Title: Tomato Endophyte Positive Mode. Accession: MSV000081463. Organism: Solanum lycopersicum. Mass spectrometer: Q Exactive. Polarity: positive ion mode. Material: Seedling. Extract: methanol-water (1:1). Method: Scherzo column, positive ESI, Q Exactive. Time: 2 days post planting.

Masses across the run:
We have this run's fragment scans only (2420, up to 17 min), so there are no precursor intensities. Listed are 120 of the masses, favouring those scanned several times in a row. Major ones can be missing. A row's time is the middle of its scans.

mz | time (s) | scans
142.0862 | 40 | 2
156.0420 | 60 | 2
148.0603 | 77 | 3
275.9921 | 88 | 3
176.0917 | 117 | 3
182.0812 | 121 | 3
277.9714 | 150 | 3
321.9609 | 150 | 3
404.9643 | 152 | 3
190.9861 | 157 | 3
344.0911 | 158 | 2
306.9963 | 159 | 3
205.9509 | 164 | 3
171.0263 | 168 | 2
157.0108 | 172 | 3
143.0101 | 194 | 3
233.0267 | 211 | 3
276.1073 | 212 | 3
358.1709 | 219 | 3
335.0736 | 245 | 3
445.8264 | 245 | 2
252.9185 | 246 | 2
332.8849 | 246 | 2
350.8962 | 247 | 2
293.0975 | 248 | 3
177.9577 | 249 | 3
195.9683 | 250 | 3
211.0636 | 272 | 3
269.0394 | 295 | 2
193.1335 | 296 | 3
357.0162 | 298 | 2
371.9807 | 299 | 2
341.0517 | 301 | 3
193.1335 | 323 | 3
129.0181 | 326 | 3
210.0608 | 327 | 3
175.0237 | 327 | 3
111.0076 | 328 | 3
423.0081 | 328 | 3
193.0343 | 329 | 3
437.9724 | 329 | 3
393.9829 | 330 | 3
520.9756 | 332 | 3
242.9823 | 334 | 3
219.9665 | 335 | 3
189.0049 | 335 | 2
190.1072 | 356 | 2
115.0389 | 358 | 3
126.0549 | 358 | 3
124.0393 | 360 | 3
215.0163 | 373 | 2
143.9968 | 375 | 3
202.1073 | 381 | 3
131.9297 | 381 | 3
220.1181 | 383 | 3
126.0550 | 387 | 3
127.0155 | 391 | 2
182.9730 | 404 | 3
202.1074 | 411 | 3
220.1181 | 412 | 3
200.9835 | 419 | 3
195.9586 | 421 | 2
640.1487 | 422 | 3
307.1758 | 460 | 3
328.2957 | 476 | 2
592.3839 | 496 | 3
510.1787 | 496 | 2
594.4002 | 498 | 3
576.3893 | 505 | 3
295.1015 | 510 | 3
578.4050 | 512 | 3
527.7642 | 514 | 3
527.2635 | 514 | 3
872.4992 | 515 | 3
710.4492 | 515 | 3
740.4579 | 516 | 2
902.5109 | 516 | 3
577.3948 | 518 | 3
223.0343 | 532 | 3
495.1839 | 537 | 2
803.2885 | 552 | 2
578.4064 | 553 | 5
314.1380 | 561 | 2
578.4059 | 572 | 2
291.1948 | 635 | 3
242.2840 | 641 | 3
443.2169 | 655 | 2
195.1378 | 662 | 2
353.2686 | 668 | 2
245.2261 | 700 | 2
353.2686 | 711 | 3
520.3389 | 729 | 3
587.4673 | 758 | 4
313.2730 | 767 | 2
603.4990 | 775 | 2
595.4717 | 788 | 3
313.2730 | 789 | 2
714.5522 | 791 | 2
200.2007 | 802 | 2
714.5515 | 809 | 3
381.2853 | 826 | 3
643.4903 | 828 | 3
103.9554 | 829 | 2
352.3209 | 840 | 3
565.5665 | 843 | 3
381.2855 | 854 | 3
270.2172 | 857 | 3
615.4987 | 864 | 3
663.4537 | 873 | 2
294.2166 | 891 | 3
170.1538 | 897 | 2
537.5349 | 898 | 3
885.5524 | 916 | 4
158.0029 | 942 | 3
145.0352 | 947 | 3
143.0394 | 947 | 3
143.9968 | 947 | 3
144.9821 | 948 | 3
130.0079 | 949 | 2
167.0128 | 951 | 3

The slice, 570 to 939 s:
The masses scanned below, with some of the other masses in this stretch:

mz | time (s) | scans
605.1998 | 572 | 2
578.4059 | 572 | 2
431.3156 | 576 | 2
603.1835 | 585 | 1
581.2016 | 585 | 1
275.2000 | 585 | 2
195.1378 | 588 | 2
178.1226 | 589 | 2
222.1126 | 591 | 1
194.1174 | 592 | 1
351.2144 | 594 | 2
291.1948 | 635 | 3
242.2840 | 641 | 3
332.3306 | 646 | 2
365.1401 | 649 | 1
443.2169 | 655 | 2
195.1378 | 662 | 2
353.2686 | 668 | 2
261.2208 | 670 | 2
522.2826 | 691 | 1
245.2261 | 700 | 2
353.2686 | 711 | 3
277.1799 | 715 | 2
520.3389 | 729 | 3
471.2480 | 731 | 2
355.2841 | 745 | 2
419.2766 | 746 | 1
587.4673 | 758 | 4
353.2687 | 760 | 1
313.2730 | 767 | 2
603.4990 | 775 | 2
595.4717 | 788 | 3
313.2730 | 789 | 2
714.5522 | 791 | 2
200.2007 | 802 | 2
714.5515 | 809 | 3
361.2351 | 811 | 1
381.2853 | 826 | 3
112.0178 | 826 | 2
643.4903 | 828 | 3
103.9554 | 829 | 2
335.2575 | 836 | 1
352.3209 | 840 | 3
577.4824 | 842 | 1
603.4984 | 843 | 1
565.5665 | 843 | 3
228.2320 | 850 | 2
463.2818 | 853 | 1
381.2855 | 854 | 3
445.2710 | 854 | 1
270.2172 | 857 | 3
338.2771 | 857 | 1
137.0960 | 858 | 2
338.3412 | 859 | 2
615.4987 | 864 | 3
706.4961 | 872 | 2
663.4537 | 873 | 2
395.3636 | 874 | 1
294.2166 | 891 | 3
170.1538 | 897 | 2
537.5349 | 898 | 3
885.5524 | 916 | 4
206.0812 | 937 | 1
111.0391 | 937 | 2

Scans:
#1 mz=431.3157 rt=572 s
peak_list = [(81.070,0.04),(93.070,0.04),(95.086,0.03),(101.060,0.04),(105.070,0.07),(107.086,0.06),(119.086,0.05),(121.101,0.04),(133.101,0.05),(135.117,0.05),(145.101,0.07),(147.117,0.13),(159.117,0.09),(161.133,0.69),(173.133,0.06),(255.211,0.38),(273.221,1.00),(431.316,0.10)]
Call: Ion formula C27H43O4+; adduct and structure open. Estimated probability 1.00. Likely class: Steroids and steroid derivatives.
Fragment ions:
  81.070 = C6H9+
  101.060 = C5H9O2+
  105.070 = C8H9+
  107.086 = C8H11+
  119.086 = C9H11+
  121.101 = C9H13+
  133.101 = C10H13+
  135.117 = C10H15+
  145.101 = C11H13+
  147.117 = C11H15+
  159.117 = C12H15+
  161.133 = C12H17+
  173.133 = C13H17+
  255.211 = C19H27+
  273.221 = C19H29O+
  431.316 = C27H43O4+ (precursor)

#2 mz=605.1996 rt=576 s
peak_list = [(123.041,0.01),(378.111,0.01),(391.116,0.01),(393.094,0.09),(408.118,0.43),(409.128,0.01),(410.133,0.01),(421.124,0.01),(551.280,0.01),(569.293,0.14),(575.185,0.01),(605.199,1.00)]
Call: C31H34NaO11+; most likely C31H34O11 as [M+Na]+. No structure assigned. Estimated probability 0.96.
Structure candidates for C31H34O11 [M+Na]+, most likely first:
  buddlenol A, COc1cc(C(O)C(CO)Oc2c(OC)cc(C3Oc4c(OC)cc(C=CC=O)cc4C3CO)cc2OC)ccc1O: 36%
  not listed: 64%
Fragment ions:
  393.094 = C20H18NaO7+
  408.118 = C21H21NaO7+•
  605.199 = C31H34NaO11+ (precursor)

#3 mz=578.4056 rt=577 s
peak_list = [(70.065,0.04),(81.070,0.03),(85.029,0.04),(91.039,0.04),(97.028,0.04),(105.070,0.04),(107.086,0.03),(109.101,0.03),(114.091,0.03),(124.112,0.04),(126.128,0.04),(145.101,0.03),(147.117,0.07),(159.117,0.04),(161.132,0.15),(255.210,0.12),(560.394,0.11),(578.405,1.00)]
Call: Ion formula C33H56NO7+; adduct and structure open. Estimated probability 0.99. Likely class: Steroids and steroid derivatives.
Fragment ions:
  70.065 = C4H8N+
  81.070 = C6H9+
  85.029 = C4H5O2+
  91.039 = C3H7O3+
  97.028 = C5H5O2+
  105.070 = C8H9+
  107.086 = C8H11+
  109.101 = C8H13+
  114.091 = C6H12NO+
  124.112 = C8H14N+
  126.128 = C8H16N+
  145.101 = C11H13+
  147.117 = C11H15+
  159.117 = C12H15+
  161.132 = C12H17+
  255.210 = C19H27+
  560.394 = C33H54NO6+ (H2O lost)
  578.405 = C33H56NO7+ (precursor)

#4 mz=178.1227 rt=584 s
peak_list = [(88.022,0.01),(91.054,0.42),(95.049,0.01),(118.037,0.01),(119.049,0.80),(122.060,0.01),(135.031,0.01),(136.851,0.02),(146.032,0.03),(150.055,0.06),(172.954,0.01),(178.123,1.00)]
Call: Ion formula C11H16NO+; adduct and structure open. Estimated probability 1.00.
Structure candidates for C11H16NO [M]+, most likely first:
  [(E)-2-(4-hydroxyphenyl)ethenyl]-trimethylazanium, C[N+](C)(C)C=Cc1ccc(O)cc1: 12%
  trimethyl(phenacyl)azanium, C[N+](C)(C)CC(=O)c1ccccc1: 10%
  trimethyl-(4-methylbenzoyl)azanium, Cc1ccc(C(=O)[N+](C)(C)C)cc1: 6%
  (2-formylphenyl)methyl-trimethylazanium, C[N+](C)(C)Cc1ccccc1C=O: 5%
  not listed: 67%
Fragment ions:
  91.054 = C7H7+ (C4H9NO lost)
  119.049 = C8H7O+ (C3H9N lost)
  178.123 = C11H16NO+ (precursor)

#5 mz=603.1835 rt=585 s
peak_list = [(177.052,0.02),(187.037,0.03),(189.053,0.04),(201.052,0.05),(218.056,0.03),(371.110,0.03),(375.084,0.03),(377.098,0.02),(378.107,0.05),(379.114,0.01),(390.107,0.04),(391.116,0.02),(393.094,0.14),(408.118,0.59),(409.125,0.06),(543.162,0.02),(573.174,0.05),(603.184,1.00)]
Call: C31H32NaO11+; most likely C31H32O11 as [M+Na]+. No structure assigned. Estimated probability 0.99. Likely class: 2-arylbenzofuran flavonoids.
Structure candidates for C31H32O11 [M+Na]+, most likely first:
  COc1cc(C(=O)C(CO)Oc2c(OC)cc(C3Oc4c(OC)cc(C=CC=O)cc4C3CO)cc2OC)ccc1O (in silico): 16%
  not listed: 84%
Fragment ions:
  187.037 = C9H8NaO3+
  189.053 = C9H10NaO3+
  201.052 = C10H10NaO3+
  371.110 = C18H20NaO7+
  375.084 = C20H16NaO6+
  377.098 = C20H18NaO6+
  393.094 = C20H18NaO7+
  408.118 = C21H21NaO7+•
  409.125 = C21H22NaO7+
  573.174 = C30H30NaO10+ (CH2O lost)
  603.184 = C31H32NaO11+ (precursor)

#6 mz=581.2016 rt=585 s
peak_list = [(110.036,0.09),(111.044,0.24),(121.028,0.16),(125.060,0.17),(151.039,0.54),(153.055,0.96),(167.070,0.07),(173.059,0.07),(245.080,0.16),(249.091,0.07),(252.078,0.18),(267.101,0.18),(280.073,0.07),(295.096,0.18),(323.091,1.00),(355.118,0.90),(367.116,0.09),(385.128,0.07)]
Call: Elutes with scan 5, and the two masses fit one molecule, C31H32O11, as [M+Na]+ there and [M+H]+ here. The ion is then C31H33O11+.
Fragment ions:
  111.044 = C6H7O2+
  121.028 = C7H5O2+
  125.060 = C7H9O2+
  151.039 = C8H7O3+
  153.055 = C8H9O3+
  167.070 = C9H11O3+
  173.059 = C11H9O2+
  245.080 = C14H13O4+
  249.091 = C17H13O2+
  252.078 = C16H12O3+•
  267.101 = C17H15O3+
  295.096 = C18H15O4+
  323.091 = C19H15O5+
  355.118 = C20H19O6+
  367.116 = C21H19O6+
  385.128 = C21H21O7+

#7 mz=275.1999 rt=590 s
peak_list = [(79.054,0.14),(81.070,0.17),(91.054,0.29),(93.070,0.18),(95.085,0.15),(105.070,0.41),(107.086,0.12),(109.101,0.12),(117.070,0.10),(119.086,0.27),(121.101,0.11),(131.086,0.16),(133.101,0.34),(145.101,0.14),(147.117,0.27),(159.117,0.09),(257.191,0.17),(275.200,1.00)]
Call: Ion formula C18H27O2+; adduct and structure open. Estimated probability 1.00. Likely class: Fatty Acyls.
Fragment ions:
  79.054 = C6H7+
  81.070 = C6H9+
  91.054 = C7H7+
  93.070 = C7H9+
  95.085 = C7H11+
  105.070 = C8H9+
  107.086 = C8H11+
  109.101 = C8H13+
  117.070 = C9H9+
  119.086 = C9H11+
  121.101 = C9H13+
  131.086 = C10H11+
  133.101 = C10H13+
  145.101 = C11H13+
  147.117 = C11H15+
  159.117 = C12H15+
  257.191 = C18H25O+ (H2O lost)
  275.200 = C18H27O2+ (precursor)

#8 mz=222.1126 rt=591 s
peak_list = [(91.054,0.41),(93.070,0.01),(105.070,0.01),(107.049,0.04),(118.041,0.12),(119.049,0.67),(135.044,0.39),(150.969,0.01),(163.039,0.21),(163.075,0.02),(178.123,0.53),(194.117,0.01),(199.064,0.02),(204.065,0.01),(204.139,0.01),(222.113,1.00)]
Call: Ion formula C12H16NO3+; adduct and structure open. Estimated probability 1.00.
Fragment ions:
  91.054 = C7H7+
  107.049 = C7H7O+
  118.041 = C8H6O+•
  119.049 = C8H7O+
  135.044 = C8H7O2+ (C4H9NO lost)
  163.039 = C9H7O3+ (C3H9N lost)
  178.123 = C11H16NO+ (CO2 lost)
  222.113 = C12H16NO3+ (precursor)

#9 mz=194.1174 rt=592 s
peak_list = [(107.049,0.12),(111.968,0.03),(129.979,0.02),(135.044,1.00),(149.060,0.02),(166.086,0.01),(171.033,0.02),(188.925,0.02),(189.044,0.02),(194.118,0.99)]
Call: Ion formula C11H16NO2+; adduct and structure open. Estimated probability 0.99.
Fragment ions:
  107.049 = C7H7O+ (C4H9NO lost)
  135.044 = C8H7O2+ (C3H9N lost)
  194.118 = C11H16NO2+ (precursor)

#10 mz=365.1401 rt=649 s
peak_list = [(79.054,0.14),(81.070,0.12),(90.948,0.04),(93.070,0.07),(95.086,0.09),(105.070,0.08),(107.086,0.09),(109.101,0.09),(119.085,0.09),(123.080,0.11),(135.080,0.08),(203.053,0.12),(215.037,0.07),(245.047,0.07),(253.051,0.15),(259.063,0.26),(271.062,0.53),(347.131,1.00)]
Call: Precursor loses H2O to 347.131. Fragments with one fitting formula: 135.080 C9H11O+, 123.080 C8H11O+, 119.085 C9H11+, 109.101 C8H13+, 107.086 C8H11+, 105.070 C8H9+, 95.086 C7H11+, 93.070 C7H9+, 81.070 C6H9+, 79.054 C6H7+. Ranked ion formulas (unconfirmed): C21H22N2O2P+, score 0.24; C19H25O5S+, score 0.12; C18H22N4NaOS+, score 0.08. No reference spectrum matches.

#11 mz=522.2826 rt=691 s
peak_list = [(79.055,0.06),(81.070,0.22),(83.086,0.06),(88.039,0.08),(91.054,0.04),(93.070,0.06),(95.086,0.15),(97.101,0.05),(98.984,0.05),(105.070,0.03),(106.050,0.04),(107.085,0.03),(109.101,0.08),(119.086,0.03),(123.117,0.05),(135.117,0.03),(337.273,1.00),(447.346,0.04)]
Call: Ion formula C24H45NO9P+; adduct and structure open. Estimated probability 0.99. Likely class: Glycerophospholipids.
Fragment ions:
  79.055 = C6H7+
  81.070 = C6H9+
  83.086 = C6H11+
  88.039 = C3H6NO2+
  91.054 = C7H7+
  93.070 = C7H9+
  95.086 = C7H11+
  97.101 = C7H13+
  98.984 = H4O4P+
  109.101 = C8H13+
  123.117 = C9H15+
  337.273 = C21H37O3+

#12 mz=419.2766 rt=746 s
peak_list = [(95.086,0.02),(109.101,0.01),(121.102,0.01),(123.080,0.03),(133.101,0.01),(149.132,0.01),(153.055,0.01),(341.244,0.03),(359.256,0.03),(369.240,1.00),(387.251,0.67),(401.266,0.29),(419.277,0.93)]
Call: C23H40NaO5+; most likely C23H40O5 as [M+Na]+. No structure assigned. Estimated probability 0.98. Likely class: Fatty Acyls.
Fragment ions:
  387.251 = C22H36NaO4+ (CH4O lost)
  401.266 = C23H38NaO4+ (H2O lost)
  419.277 = C23H40NaO5+ (precursor)

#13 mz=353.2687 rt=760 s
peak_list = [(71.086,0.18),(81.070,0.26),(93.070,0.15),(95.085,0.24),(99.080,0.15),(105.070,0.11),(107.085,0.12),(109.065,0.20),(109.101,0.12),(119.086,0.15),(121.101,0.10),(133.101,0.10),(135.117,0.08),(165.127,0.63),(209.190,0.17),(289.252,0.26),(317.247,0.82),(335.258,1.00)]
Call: Level 3: related to FA 18:2;O, with +C3H4O (+56.0262 Da). Formula C21H36O4, [M+H]+. The formula is firmer than the structure.
Fragment ions:
  81.070 = C6H9+
  93.070 = C7H9+
  95.085 = C7H11+
  99.080 = C6H11O+
  105.070 = C8H9+
  107.085 = C8H11+
  109.101 = C8H13+
  119.086 = C9H11+
  121.101 = C9H13+
  133.101 = C10H13+
  135.117 = C10H15+
  165.127 = C11H17O+
  289.252 = C20H33O+ (CH2O2 + H2O lost)
  317.247 = C21H33O2+ (2 H2O lost)
  335.258 = C21H35O3+ (H2O lost)

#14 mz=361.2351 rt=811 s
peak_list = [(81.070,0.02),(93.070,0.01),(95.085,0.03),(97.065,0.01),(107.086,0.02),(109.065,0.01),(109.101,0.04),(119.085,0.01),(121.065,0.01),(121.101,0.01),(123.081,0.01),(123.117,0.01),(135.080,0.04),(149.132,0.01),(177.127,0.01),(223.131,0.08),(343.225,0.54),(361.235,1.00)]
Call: C20H34NaO4+; most likely C20H34O4 as [M+Na]+. No structure assigned. Estimated probability 0.95.
Fragment ions:
  95.085 = C7H11+
  109.101 = C8H13+
  135.080 = C9H11O+
  223.131 = C11H20NaO3+
  343.225 = C20H32NaO3+ (H2O lost)
  361.235 = C20H34NaO4+ (precursor)

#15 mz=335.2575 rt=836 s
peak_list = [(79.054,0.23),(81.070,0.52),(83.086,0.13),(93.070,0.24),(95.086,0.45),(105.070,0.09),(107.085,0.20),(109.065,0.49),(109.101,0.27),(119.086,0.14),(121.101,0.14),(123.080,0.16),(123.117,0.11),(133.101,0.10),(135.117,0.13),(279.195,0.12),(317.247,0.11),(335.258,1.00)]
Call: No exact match. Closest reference: FA 18:3 methyl ester ([M+H]+ 293.2475), shifted by +42.0106 (+C2H2O). Formula C21H34O3, [M+H]+. The scaffold is a hypothesis.
Fragment ions:
  79.054 = C6H7+
  81.070 = C6H9+
  83.086 = C6H11+
  93.070 = C7H9+
  95.086 = C7H11+
  105.070 = C8H9+
  107.085 = C8H11+
  109.065 = C7H9O+
  109.101 = C8H13+
  119.086 = C9H11+
  121.101 = C9H13+
  123.080 = C8H11O+
  123.117 = C9H15+
  133.101 = C10H13+
  135.117 = C10H15+
  335.258 = C21H35O3+ (precursor)

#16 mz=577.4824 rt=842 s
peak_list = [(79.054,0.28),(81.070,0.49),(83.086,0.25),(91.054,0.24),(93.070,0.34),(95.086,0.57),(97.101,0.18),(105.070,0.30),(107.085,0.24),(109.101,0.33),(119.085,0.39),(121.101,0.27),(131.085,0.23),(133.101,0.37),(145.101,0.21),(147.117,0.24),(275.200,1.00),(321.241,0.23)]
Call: Tentative composition C36H65O5+. Estimated probability 0.60.
Fragment ions:
  79.054 = C6H7+
  81.070 = C6H9+
  83.086 = C6H11+
  91.054 = C7H7+
  93.070 = C7H9+
  95.086 = C7H11+
  97.101 = C7H13+
  105.070 = C8H9+
  107.085 = C8H11+
  109.101 = C8H13+
  119.085 = C9H11+
  121.101 = C9H13+
  131.085 = C10H11+
  133.101 = C10H13+
  145.101 = C11H13+
  147.117 = C11H15+
  275.200 = C18H27O2+
  321.241 = C20H33O3+

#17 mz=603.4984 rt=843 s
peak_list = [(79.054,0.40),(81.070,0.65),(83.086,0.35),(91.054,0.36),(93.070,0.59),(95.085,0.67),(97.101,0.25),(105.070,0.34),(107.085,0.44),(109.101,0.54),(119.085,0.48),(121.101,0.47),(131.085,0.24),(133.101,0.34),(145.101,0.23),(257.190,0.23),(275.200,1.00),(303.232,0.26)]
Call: Formula only (level 4): C38H66O5, [M+H]+.
Fragment ions:
  79.054 = C6H7+
  81.070 = C6H9+
  83.086 = C6H11+
  91.054 = C7H7+
  93.070 = C7H9+
  95.085 = C7H11+
  97.101 = C7H13+
  105.070 = C8H9+
  107.085 = C8H11+
  109.101 = C8H13+
  119.085 = C9H11+
  121.101 = C9H13+
  131.085 = C10H11+
  133.101 = C10H13+
  145.101 = C11H13+
  257.190 = C18H25O+
  275.200 = C18H27O2+
  303.232 = C20H31O2+

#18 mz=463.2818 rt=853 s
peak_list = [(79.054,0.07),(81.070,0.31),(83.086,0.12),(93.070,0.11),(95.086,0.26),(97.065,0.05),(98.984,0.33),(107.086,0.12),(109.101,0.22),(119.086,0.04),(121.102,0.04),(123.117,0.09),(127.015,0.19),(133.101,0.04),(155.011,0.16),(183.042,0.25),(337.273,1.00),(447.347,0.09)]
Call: Tentatively CCCCCC=CCC=CCCCCCCCC(=O)OCC(O)COP(=O)(O)OCC or a related isomer (C23H43O7P, [M+H]+). Estimated probability 0.52. Likely class: Glycerophospholipids.
Structure candidates for C23H43O7P [M+H]+, most likely first:
  CCCCCC=CCC=CCCCCCCCC(=O)OCC(O)COP(=O)(O)OCC: 42%
  CCCCCC=CCC=CCCCCCCCC(=O)OC(CO)COP(=O)(O)OCC (in silico): 3%
  not listed: 55%
Fragment ions:
  79.054 = C6H7+
  81.070 = C6H9+
  83.086 = C6H11+
  93.070 = C7H9+
  95.086 = C7H11+
  97.065 = C6H9O+
  98.984 = H4O4P+
  107.086 = C8H11+
  109.101 = C8H13+
  119.086 = C9H11+
  121.102 = C9H13+
  123.117 = C9H15+
  127.015 = C2H8O4P+
  133.101 = C10H13+
  155.011 = C3H8O5P+
  183.042 = C5H12O5P+
  337.273 = C21H37O3+

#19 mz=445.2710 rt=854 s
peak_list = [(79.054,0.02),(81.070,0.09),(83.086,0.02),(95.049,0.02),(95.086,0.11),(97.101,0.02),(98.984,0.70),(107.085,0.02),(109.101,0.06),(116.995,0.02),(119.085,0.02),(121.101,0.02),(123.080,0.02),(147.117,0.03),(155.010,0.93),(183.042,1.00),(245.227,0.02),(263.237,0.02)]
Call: Elutes with scan 18, and the two masses fit one molecule, C23H43O7P, as [M+H]+ there and [M+H-H2O]+ here. The ion is then C23H42O6P+.
Fragment ions:
  81.070 = C6H9+
  95.086 = C7H11+
  98.984 = H4O4P+
  109.101 = C8H13+
  155.010 = C3H8O5P+
  183.042 = C5H12O5P+

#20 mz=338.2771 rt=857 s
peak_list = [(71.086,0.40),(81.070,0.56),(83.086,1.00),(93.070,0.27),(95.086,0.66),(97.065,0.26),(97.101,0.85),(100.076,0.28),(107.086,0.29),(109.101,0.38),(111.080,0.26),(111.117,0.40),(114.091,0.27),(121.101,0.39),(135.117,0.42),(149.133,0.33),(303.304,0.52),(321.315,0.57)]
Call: Tentative composition C21H37O3+. The selected precursor is its M+1 isotope peak. Estimated probability 0.72.

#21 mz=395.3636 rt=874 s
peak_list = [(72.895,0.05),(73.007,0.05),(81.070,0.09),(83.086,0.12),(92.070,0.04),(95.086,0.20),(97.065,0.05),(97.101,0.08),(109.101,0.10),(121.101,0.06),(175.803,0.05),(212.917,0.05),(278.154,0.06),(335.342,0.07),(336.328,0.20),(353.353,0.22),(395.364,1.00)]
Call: Ion formula C24H47N2O2+; adduct and structure open. Estimated probability 0.95.
Fragment ions:
  81.070 = C6H9+
  83.086 = C6H11+
  92.070 = C3H10NO2+
  95.086 = C7H11+
  97.065 = C6H9O+
  97.101 = C7H13+
  109.101 = C8H13+
  121.101 = C9H13+
  335.342 = C22H43N2+ (C2H4O2 lost)
  336.328 = C22H42NO+ (C2H5NO lost)
  353.353 = C22H45N2O+ (C2H2O lost)
  395.364 = C24H47N2O2+ (precursor)

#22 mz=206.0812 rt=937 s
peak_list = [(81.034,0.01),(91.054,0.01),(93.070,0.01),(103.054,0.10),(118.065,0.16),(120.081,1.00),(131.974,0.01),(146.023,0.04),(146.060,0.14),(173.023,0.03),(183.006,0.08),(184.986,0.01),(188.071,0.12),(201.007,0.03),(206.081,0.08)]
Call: Ion formula C11H12NO3+; adduct and structure open. Possibly formed in the source. Estimated probability 1.00.
Fragment ions:
  103.054 = C8H7+
  118.065 = C8H8N+ (C3H4O3 lost)
  120.081 = C8H10N+ (C3H2O3 lost)
  146.060 = C9H8NO+ (C2H4O2 lost)
  188.071 = C11H10NO2+ (H2O lost)
  206.081 = C11H12NO3+ (precursor)

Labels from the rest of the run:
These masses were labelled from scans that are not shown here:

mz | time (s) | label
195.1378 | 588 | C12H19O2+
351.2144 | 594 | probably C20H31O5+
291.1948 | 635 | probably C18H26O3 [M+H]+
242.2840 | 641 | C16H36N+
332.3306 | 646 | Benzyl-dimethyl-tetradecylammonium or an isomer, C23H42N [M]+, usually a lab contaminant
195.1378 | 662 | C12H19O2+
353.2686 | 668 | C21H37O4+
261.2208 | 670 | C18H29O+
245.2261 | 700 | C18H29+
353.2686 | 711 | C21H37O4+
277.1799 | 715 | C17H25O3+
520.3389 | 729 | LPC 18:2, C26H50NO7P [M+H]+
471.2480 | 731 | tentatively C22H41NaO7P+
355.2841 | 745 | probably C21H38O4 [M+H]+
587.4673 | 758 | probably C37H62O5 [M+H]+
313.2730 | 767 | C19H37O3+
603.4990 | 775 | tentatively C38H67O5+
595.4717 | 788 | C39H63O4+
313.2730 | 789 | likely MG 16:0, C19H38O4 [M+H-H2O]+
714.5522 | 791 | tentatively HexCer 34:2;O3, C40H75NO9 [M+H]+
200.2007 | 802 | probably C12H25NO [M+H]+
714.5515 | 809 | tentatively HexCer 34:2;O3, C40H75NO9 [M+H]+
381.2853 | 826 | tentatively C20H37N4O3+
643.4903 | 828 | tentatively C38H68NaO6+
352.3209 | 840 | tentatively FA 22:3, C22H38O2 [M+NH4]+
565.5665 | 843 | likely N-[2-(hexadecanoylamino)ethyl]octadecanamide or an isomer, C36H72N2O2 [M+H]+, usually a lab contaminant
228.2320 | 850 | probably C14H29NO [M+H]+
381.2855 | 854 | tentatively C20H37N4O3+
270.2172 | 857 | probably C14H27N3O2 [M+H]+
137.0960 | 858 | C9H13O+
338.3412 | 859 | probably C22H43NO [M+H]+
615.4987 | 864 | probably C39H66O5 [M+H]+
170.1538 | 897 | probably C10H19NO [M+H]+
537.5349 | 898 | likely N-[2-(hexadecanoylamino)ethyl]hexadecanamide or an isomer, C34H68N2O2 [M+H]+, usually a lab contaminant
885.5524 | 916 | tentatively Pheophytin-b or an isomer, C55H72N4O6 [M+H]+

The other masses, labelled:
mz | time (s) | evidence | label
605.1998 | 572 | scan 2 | probably C31H34O11 [M+Na]+
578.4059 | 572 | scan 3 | C33H56NO7+
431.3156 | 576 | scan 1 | C27H43O4+
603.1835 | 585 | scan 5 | probably C31H32O11 [M+Na]+
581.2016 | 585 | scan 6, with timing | probably [M+H]+ of the molecule that gives 603.1835 (C31H32O11)
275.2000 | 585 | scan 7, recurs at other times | C18H27O2+ (perhaps background, or a peak's tail)
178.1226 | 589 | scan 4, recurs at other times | C11H16NO+ (perhaps background, or a peak's tail)
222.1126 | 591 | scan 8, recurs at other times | C12H16NO3+ (perhaps background, or a peak's tail)
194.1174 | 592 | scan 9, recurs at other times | C11H16NO2+ (perhaps background, or a peak's tail)
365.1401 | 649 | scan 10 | no label
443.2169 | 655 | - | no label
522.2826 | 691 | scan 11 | C24H45NO9P+
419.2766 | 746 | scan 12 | probably C23H40O5 [M+Na]+
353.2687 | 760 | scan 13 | probably C21H36O4 [M+H]+
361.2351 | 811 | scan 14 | probably C20H34O4 [M+Na]+
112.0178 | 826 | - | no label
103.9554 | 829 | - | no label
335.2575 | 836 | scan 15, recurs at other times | probably C21H34O3 [M+H]+ (perhaps background, or a peak's tail)
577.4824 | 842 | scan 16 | tentatively C36H65O5+
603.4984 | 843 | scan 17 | probably C38H66O5 [M+H]+
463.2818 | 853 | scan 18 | tentatively CCCCCC=CCC=CCCCCCCCC(=O)OCC(O)COP(=O)(O)OCC or an isomer, C23H43O7P [M+H]+
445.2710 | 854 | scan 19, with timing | probably [M+H-H2O]+ of the molecule that gives 463.2818 (tentatively CCCCCC=CCC=CCCCCCCCC(=O)OCC(O)COP(=O)(O)OCC or an isomer)
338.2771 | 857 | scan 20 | perhaps an isotope peak of C21H37O3+
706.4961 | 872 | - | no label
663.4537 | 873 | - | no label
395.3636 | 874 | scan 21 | C24H47N2O2+
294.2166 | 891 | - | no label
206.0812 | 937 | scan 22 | C11H12NO3+
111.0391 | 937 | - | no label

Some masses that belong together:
- At 585 s, 2 masses probably come from one molecule, C31H32O11: 603.1835 [M+Na]+ and 581.2016 [M+H]+.
- At 853 s, 2 masses probably come from one molecule, tentatively CCCCCC=CCC=CCCCCCCCC(=O)OCC(O)COP(=O)(O)OCC or an isomer (C23H43O7P): 463.2818 [M+H]+ and 445.2710 [M+H-H2O]+.